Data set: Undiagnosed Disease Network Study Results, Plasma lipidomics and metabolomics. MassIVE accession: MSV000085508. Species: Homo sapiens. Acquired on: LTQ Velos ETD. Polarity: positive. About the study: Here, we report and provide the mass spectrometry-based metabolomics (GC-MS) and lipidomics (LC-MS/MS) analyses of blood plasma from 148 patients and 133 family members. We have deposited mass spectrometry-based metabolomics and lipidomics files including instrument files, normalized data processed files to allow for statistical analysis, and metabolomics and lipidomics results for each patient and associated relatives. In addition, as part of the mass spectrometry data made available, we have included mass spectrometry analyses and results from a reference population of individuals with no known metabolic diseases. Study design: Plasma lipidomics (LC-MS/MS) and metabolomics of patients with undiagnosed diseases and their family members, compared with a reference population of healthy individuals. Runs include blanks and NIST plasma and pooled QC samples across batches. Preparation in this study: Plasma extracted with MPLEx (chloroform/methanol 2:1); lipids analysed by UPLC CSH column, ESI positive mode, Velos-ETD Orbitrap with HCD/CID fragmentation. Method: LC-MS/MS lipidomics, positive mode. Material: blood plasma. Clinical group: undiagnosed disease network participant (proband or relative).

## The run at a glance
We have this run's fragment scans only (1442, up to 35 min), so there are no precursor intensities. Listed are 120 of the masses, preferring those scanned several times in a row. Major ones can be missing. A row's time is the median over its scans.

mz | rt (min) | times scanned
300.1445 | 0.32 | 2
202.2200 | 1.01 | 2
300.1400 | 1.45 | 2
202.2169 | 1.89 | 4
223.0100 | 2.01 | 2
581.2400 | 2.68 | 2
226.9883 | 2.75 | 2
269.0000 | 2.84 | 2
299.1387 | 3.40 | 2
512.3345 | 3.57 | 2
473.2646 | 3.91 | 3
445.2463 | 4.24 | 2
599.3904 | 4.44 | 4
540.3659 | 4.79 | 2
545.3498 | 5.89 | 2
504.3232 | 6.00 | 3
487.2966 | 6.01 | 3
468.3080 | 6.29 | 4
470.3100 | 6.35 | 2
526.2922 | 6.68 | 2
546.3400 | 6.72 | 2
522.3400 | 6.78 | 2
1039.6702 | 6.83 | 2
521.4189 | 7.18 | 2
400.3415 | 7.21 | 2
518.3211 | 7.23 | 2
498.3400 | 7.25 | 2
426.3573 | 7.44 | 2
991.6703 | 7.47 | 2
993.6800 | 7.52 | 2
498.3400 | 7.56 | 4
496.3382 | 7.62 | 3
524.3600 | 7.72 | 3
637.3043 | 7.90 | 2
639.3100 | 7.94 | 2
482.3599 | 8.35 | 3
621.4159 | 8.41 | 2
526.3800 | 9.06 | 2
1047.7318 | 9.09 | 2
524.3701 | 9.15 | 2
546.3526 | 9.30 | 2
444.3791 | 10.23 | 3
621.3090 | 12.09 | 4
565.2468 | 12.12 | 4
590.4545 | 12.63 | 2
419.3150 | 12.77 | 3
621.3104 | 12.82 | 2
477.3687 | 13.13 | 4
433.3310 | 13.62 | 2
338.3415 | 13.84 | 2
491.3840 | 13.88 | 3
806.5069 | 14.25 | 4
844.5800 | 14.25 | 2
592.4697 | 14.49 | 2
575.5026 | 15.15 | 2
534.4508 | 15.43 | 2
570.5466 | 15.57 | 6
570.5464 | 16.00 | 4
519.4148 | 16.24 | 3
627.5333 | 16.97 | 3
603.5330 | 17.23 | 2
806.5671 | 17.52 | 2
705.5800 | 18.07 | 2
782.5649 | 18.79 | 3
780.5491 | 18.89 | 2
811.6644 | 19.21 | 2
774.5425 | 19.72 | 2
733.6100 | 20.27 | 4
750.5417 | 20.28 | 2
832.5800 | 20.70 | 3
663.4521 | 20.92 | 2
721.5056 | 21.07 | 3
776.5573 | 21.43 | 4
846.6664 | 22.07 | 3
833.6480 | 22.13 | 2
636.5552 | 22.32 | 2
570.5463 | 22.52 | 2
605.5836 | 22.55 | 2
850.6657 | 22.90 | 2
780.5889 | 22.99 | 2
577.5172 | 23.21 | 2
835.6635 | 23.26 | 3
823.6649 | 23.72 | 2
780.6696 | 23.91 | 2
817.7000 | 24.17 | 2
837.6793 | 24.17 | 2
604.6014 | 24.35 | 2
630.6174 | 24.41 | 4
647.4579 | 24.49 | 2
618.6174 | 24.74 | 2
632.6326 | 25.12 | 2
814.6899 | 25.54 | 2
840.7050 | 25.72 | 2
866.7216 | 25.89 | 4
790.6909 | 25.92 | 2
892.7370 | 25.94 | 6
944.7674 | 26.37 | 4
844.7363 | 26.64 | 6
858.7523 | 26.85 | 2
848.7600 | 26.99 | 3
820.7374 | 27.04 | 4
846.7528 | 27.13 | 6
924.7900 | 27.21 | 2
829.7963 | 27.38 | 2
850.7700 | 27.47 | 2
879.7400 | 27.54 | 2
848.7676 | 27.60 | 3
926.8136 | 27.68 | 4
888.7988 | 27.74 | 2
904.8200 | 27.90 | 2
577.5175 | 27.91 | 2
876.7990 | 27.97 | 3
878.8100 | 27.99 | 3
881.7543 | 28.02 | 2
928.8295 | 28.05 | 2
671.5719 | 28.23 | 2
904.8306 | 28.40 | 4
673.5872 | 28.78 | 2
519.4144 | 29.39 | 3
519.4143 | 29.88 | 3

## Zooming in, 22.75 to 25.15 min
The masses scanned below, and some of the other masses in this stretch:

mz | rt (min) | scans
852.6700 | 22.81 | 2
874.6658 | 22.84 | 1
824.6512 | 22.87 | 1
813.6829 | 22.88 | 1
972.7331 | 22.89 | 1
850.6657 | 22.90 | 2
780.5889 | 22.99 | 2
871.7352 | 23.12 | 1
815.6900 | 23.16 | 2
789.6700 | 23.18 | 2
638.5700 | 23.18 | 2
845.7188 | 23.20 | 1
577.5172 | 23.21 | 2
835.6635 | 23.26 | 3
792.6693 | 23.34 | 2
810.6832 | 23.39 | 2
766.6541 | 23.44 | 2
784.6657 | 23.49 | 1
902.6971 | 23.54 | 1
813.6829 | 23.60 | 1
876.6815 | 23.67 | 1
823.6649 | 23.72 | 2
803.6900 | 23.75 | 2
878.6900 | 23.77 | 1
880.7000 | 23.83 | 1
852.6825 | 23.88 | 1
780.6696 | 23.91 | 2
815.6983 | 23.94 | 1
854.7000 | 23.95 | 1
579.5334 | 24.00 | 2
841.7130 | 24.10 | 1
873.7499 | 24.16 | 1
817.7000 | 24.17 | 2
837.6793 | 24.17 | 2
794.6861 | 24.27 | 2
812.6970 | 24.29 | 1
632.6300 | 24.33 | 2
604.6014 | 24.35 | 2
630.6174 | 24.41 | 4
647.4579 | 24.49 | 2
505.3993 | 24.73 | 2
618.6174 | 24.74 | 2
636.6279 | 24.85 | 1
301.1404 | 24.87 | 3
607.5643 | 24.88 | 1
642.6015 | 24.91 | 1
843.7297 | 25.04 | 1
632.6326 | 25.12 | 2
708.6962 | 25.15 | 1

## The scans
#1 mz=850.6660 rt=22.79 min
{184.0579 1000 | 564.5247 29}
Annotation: Best ion formula, uncertain: C50H93NO7P+. A better scan would help confirm this.

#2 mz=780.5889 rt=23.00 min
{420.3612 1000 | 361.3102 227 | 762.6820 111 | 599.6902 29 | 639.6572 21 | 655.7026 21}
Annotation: Best ion formula, uncertain: C45H83NO7P+. A better scan would help confirm this. (p = 0.88).
Annotated peaks:
- 361.3102 C24H41O2+

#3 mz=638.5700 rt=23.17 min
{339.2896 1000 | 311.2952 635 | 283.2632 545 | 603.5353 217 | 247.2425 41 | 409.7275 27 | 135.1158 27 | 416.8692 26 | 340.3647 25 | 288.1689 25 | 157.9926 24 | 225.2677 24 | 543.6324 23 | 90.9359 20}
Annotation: Level 3: DG 18:1_18:1 | C39H72O5 | [M+NH4]+. Chain lengths come from the fragments; sn-positions and double-bond positions are open.
Annotated peaks:
- 247.2425 C18H31+
- 283.2632 C18H35O2+
- 311.2952 C20H39O2+
- 339.2896 C21H39O3+
- 603.5353 C39H71O4+ (H2O + NH3 lost)

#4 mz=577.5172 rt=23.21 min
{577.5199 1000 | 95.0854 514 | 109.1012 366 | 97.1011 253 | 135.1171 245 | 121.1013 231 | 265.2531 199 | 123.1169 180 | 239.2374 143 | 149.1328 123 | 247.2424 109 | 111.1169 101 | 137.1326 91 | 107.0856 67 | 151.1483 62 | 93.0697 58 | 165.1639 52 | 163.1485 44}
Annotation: Composition C37H69O4+; not identified further. (p = 1.00). Class: Glycerolipids.
Annotated peaks:
- 93.0697 C7H9+
- 95.0854 C7H11+
- 97.1011 C7H13+
- 107.0856 C8H11+
- 109.1012 C8H13+
- 111.1169 C8H15+
- 121.1013 C9H13+
- 123.1169 C9H15+
- 135.1171 C10H15+
- 137.1326 C10H17+
- 149.1328 C11H17+
- 151.1483 C11H19+
- 163.1485 C12H19+
- 165.1639 C12H21+
- 239.2374 C16H31O+
- 247.2424 C18H31+
- 265.2531 C18H33O+
- 577.5199 C37H69O4+ precursor

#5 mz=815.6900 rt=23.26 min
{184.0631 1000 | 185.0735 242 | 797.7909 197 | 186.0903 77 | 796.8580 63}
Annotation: Tentatively the lipid SM 42:2;O2 (C47H93N2O6P, [M+H]+). The selected precursor is its M+2 isotope peak. (p = 0.51)

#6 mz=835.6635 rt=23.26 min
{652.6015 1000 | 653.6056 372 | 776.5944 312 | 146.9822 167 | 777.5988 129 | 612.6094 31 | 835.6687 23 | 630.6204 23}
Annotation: Likely formula C47H93N2O6P ([M+Na]+, ion C47H93N2NaO6P+). (p = 0.94). Class: Sphingolipids.
Annotated peaks:
- 146.9822 C2H5NaO4P+
- 776.5944 C44H84NNaO6P+ (C3H9N lost)
- 835.6687 C47H93N2NaO6P+ precursor

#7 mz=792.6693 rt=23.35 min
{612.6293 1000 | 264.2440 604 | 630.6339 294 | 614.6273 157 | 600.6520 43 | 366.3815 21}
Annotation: Probably HexCer 42:2;O2, C48H91NO8, as [M+H-H2O]+. A better scan would help confirm this. (p = 0.75).
Annotated peaks:
- 612.6293 C39H82NO3+

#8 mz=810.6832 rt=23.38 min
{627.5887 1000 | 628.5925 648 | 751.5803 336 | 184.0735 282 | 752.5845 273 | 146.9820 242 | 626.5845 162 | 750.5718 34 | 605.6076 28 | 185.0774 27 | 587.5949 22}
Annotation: Best ion formula, uncertain: C48H92NO8+. A better scan would help confirm this.

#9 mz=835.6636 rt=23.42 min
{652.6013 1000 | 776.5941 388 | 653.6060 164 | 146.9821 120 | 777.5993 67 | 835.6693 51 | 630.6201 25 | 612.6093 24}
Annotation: Lipid SM 42:2;O2 (C47H93N2O6P, [M+Na]+); chains and positions are not fixed. (p = 0.93).
Annotated peaks:
- 146.9821 C2H5NaO4P+
- 776.5941 C44H84NNaO6P+ (C3H9N lost)
- 835.6693 C47H93N2NaO6P+ precursor

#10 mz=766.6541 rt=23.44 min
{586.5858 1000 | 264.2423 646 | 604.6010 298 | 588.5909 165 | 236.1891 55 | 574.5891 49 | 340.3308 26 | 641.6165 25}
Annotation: Best ion formula, uncertain: C46H88NO7+.

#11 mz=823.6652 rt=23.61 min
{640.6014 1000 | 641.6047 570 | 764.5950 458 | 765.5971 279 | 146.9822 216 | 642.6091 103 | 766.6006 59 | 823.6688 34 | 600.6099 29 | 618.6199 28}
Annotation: Likely formula C46H93N2O6P ([M+Na]+, ion C46H93N2NaO6P+). (p = 0.98).
Annotated peaks:
- 146.9822 C2H5NaO4P+
- 764.5950 C43H84NNaO6P+ (C3H9N lost)
- 823.6688 C46H93N2NaO6P+ precursor

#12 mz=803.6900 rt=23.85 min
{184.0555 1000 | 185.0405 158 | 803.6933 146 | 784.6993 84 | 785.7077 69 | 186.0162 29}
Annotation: Best ion formula, uncertain: C46H94N2O6P+. The selected precursor is its M+2 isotope peak.

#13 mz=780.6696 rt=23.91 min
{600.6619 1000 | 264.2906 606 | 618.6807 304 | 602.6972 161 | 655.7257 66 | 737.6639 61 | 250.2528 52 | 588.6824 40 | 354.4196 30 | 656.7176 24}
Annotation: Composition C47H90NO7+; not identified further. A better scan would help confirm this.

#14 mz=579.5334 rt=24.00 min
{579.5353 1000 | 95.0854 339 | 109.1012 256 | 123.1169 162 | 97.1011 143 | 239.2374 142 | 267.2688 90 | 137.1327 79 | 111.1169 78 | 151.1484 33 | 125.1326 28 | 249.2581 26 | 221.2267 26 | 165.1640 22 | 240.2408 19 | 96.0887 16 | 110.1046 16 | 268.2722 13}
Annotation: Best ion formula, uncertain: C37H71O4+.
Annotated peaks:
- 95.0854 C7H11+
- 97.1011 C7H13+
- 109.1012 C8H13+
- 111.1169 C8H15+
- 123.1169 C9H15+
- 125.1326 C9H17+
- 137.1327 C10H17+
- 151.1484 C11H19+
- 165.1640 C12H21+
- 221.2267 C16H29+
- 239.2374 C16H31O+
- 249.2581 C18H33+
- 267.2688 C18H35O+
- 579.5353 C37H71O4+ precursor

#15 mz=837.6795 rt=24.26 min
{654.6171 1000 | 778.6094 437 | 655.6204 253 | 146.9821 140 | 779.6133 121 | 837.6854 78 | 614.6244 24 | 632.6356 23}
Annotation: Likely formula C47H95N2O6P ([M+Na]+, ion C47H95N2NaO6P+). (p = 0.99).
Annotated peaks:
- 146.9821 C2H5NaO4P+
- 778.6094 C44H86NNaO6P+ (C3H9N lost)
- 837.6854 C47H95N2NaO6P+ precursor

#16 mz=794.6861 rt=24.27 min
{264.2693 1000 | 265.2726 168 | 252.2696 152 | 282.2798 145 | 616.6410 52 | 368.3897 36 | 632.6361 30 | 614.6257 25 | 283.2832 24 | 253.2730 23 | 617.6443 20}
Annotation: Likely formula C48H93NO8 ([M+H-H2O]+, ion C48H92NO7+). (p = 0.99).
Annotated peaks:
- 252.2696 C17H34N+
- 264.2693 C18H34N+
- 282.2798 C18H36NO+
- 616.6410 C42H82NO+

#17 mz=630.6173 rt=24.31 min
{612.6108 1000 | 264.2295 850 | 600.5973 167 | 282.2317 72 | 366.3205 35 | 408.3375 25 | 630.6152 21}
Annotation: Best ion formula, uncertain: C42H80NO2+. A better scan would help confirm this.

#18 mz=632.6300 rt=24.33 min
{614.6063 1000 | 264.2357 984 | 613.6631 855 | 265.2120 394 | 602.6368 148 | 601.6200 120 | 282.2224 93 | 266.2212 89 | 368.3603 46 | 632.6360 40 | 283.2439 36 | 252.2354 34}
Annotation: Composition C42H82NO2+; not identified further. A better scan would help confirm this. Much of the strong signal is not assigned to this ion.

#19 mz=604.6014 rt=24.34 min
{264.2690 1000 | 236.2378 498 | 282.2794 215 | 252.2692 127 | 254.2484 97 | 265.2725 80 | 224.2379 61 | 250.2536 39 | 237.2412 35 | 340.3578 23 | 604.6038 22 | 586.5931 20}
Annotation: [M+H-H2O]+ of Cer 40:1;O2, C40H79NO3 (rule-based lipid annotation). Sum composition; the individual chains are not resolved.
Annotated peaks:
- 224.2379 C15H30N+
- 236.2378 C16H30N+
- 252.2692 C17H34N+
- 254.2484 C16H32NO+
- 264.2690 C18H34N+
- 282.2794 C18H36NO+
- 604.6038 C40H78NO2+ precursor

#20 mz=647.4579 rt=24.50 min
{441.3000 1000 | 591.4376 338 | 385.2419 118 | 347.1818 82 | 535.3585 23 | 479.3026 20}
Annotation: Composition C42H64O3P+; not identified further. A better scan would help confirm this.

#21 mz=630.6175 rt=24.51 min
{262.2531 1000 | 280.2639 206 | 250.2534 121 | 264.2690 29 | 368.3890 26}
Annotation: Composition C42H80NO2+; not identified further. (p = 1.00). Class: Fatty Acyls.
Annotated peaks:
- 250.2534 C17H32N+
- 262.2531 C18H32N+
- 280.2639 C18H34NO+

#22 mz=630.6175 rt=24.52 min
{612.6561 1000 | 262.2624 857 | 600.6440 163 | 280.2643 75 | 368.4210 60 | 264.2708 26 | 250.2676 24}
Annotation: Best ion formula, uncertain: C42H80NO2+. Much of the strong signal is not assigned to this ion.

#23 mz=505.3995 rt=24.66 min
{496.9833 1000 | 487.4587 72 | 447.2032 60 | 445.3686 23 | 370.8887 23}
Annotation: Best ion formula, uncertain: C30H53N2O4+. A better scan would help confirm this. Much of the strong signal is not assigned to this ion.

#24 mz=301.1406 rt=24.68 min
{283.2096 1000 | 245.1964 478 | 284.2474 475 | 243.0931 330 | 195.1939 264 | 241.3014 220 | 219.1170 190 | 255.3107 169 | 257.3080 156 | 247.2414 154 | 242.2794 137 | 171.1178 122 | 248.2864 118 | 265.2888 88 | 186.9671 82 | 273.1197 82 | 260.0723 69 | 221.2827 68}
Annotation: Composition C16H22NaO4+; not identified further. This ion alone may not settle the call. Much of the strong signal is not assigned to this ion.

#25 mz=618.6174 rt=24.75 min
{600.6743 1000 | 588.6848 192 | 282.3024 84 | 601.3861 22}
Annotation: Composition C41H80NO2+; not identified further. A better scan would help confirm this. Much of the strong signal is not assigned to this ion.

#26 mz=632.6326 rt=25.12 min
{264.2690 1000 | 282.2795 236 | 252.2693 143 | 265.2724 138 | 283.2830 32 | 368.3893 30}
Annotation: Composition C42H82NO2+; not identified further. (p = 1.00). Class: Sphingolipids.
Annotated peaks:
- 252.2693 C17H34N+
- 264.2690 C18H34N+
- 282.2795 C18H36NO+

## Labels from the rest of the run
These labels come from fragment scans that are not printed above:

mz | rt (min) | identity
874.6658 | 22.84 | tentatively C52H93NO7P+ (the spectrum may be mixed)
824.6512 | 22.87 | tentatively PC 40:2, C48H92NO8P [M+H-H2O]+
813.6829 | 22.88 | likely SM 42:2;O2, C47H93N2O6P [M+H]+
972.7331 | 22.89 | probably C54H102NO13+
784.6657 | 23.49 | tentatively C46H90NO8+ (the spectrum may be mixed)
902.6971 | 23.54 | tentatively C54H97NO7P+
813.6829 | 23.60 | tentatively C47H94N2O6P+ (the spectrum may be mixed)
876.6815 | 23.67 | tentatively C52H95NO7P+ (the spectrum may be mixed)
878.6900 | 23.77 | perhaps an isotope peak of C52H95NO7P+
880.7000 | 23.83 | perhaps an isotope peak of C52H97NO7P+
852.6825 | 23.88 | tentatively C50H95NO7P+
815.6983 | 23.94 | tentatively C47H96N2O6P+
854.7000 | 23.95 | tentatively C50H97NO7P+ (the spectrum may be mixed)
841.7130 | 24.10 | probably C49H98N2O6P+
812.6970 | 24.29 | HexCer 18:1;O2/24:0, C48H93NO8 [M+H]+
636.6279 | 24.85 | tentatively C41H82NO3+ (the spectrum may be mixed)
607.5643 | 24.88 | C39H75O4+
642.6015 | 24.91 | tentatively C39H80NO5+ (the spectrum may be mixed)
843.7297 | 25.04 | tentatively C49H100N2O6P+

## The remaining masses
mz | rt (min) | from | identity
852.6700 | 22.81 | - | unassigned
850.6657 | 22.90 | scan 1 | tentatively C50H93NO7P+
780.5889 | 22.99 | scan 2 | tentatively C45H83NO7P+
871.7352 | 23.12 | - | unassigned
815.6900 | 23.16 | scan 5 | perhaps an isotope peak of C47H94N2O6P+
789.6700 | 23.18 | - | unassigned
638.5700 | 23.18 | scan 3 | DG 18:1_18:1, C39H72O5 [M+NH4]+
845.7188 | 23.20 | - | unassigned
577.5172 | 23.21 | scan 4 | C37H69O4+
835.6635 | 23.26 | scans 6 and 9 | SM 42:2;O2, C47H93N2O6P [M+Na]+
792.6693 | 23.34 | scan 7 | likely HexCer 42:2;O2, C48H91NO8 [M+H-H2O]+
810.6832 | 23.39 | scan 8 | tentatively C48H92NO8+
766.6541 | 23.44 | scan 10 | tentatively C46H88NO7+
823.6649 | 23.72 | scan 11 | probably C46H93N2O6P [M+Na]+
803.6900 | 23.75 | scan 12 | perhaps an isotope peak of C46H94N2O6P+
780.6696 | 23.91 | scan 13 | probably C47H90NO7+
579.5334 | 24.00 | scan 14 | tentatively C37H71O4+
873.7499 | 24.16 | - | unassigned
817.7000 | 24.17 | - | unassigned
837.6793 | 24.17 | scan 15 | probably C47H95N2O6P [M+Na]+
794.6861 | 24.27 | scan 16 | probably C48H93NO8 [M+H-H2O]+
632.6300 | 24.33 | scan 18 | probably C42H82NO2+ (the spectrum may be mixed)
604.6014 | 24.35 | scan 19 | Cer 40:1;O2, C40H79NO3 [M+H-H2O]+
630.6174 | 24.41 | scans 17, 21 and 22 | tentatively C42H80NO2+
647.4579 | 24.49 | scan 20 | probably C42H64O3P+
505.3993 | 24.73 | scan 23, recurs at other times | tentatively C30H53N2O4+ (the spectrum may be mixed) (perhaps background, or a peak's tail)
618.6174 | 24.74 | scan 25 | probably C41H80NO2+ (the spectrum may be mixed)
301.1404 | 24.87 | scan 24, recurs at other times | probably C16H22NaO4+ (the spectrum may be mixed) (perhaps background, or a peak's tail)
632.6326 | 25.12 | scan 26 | C42H82NO2+
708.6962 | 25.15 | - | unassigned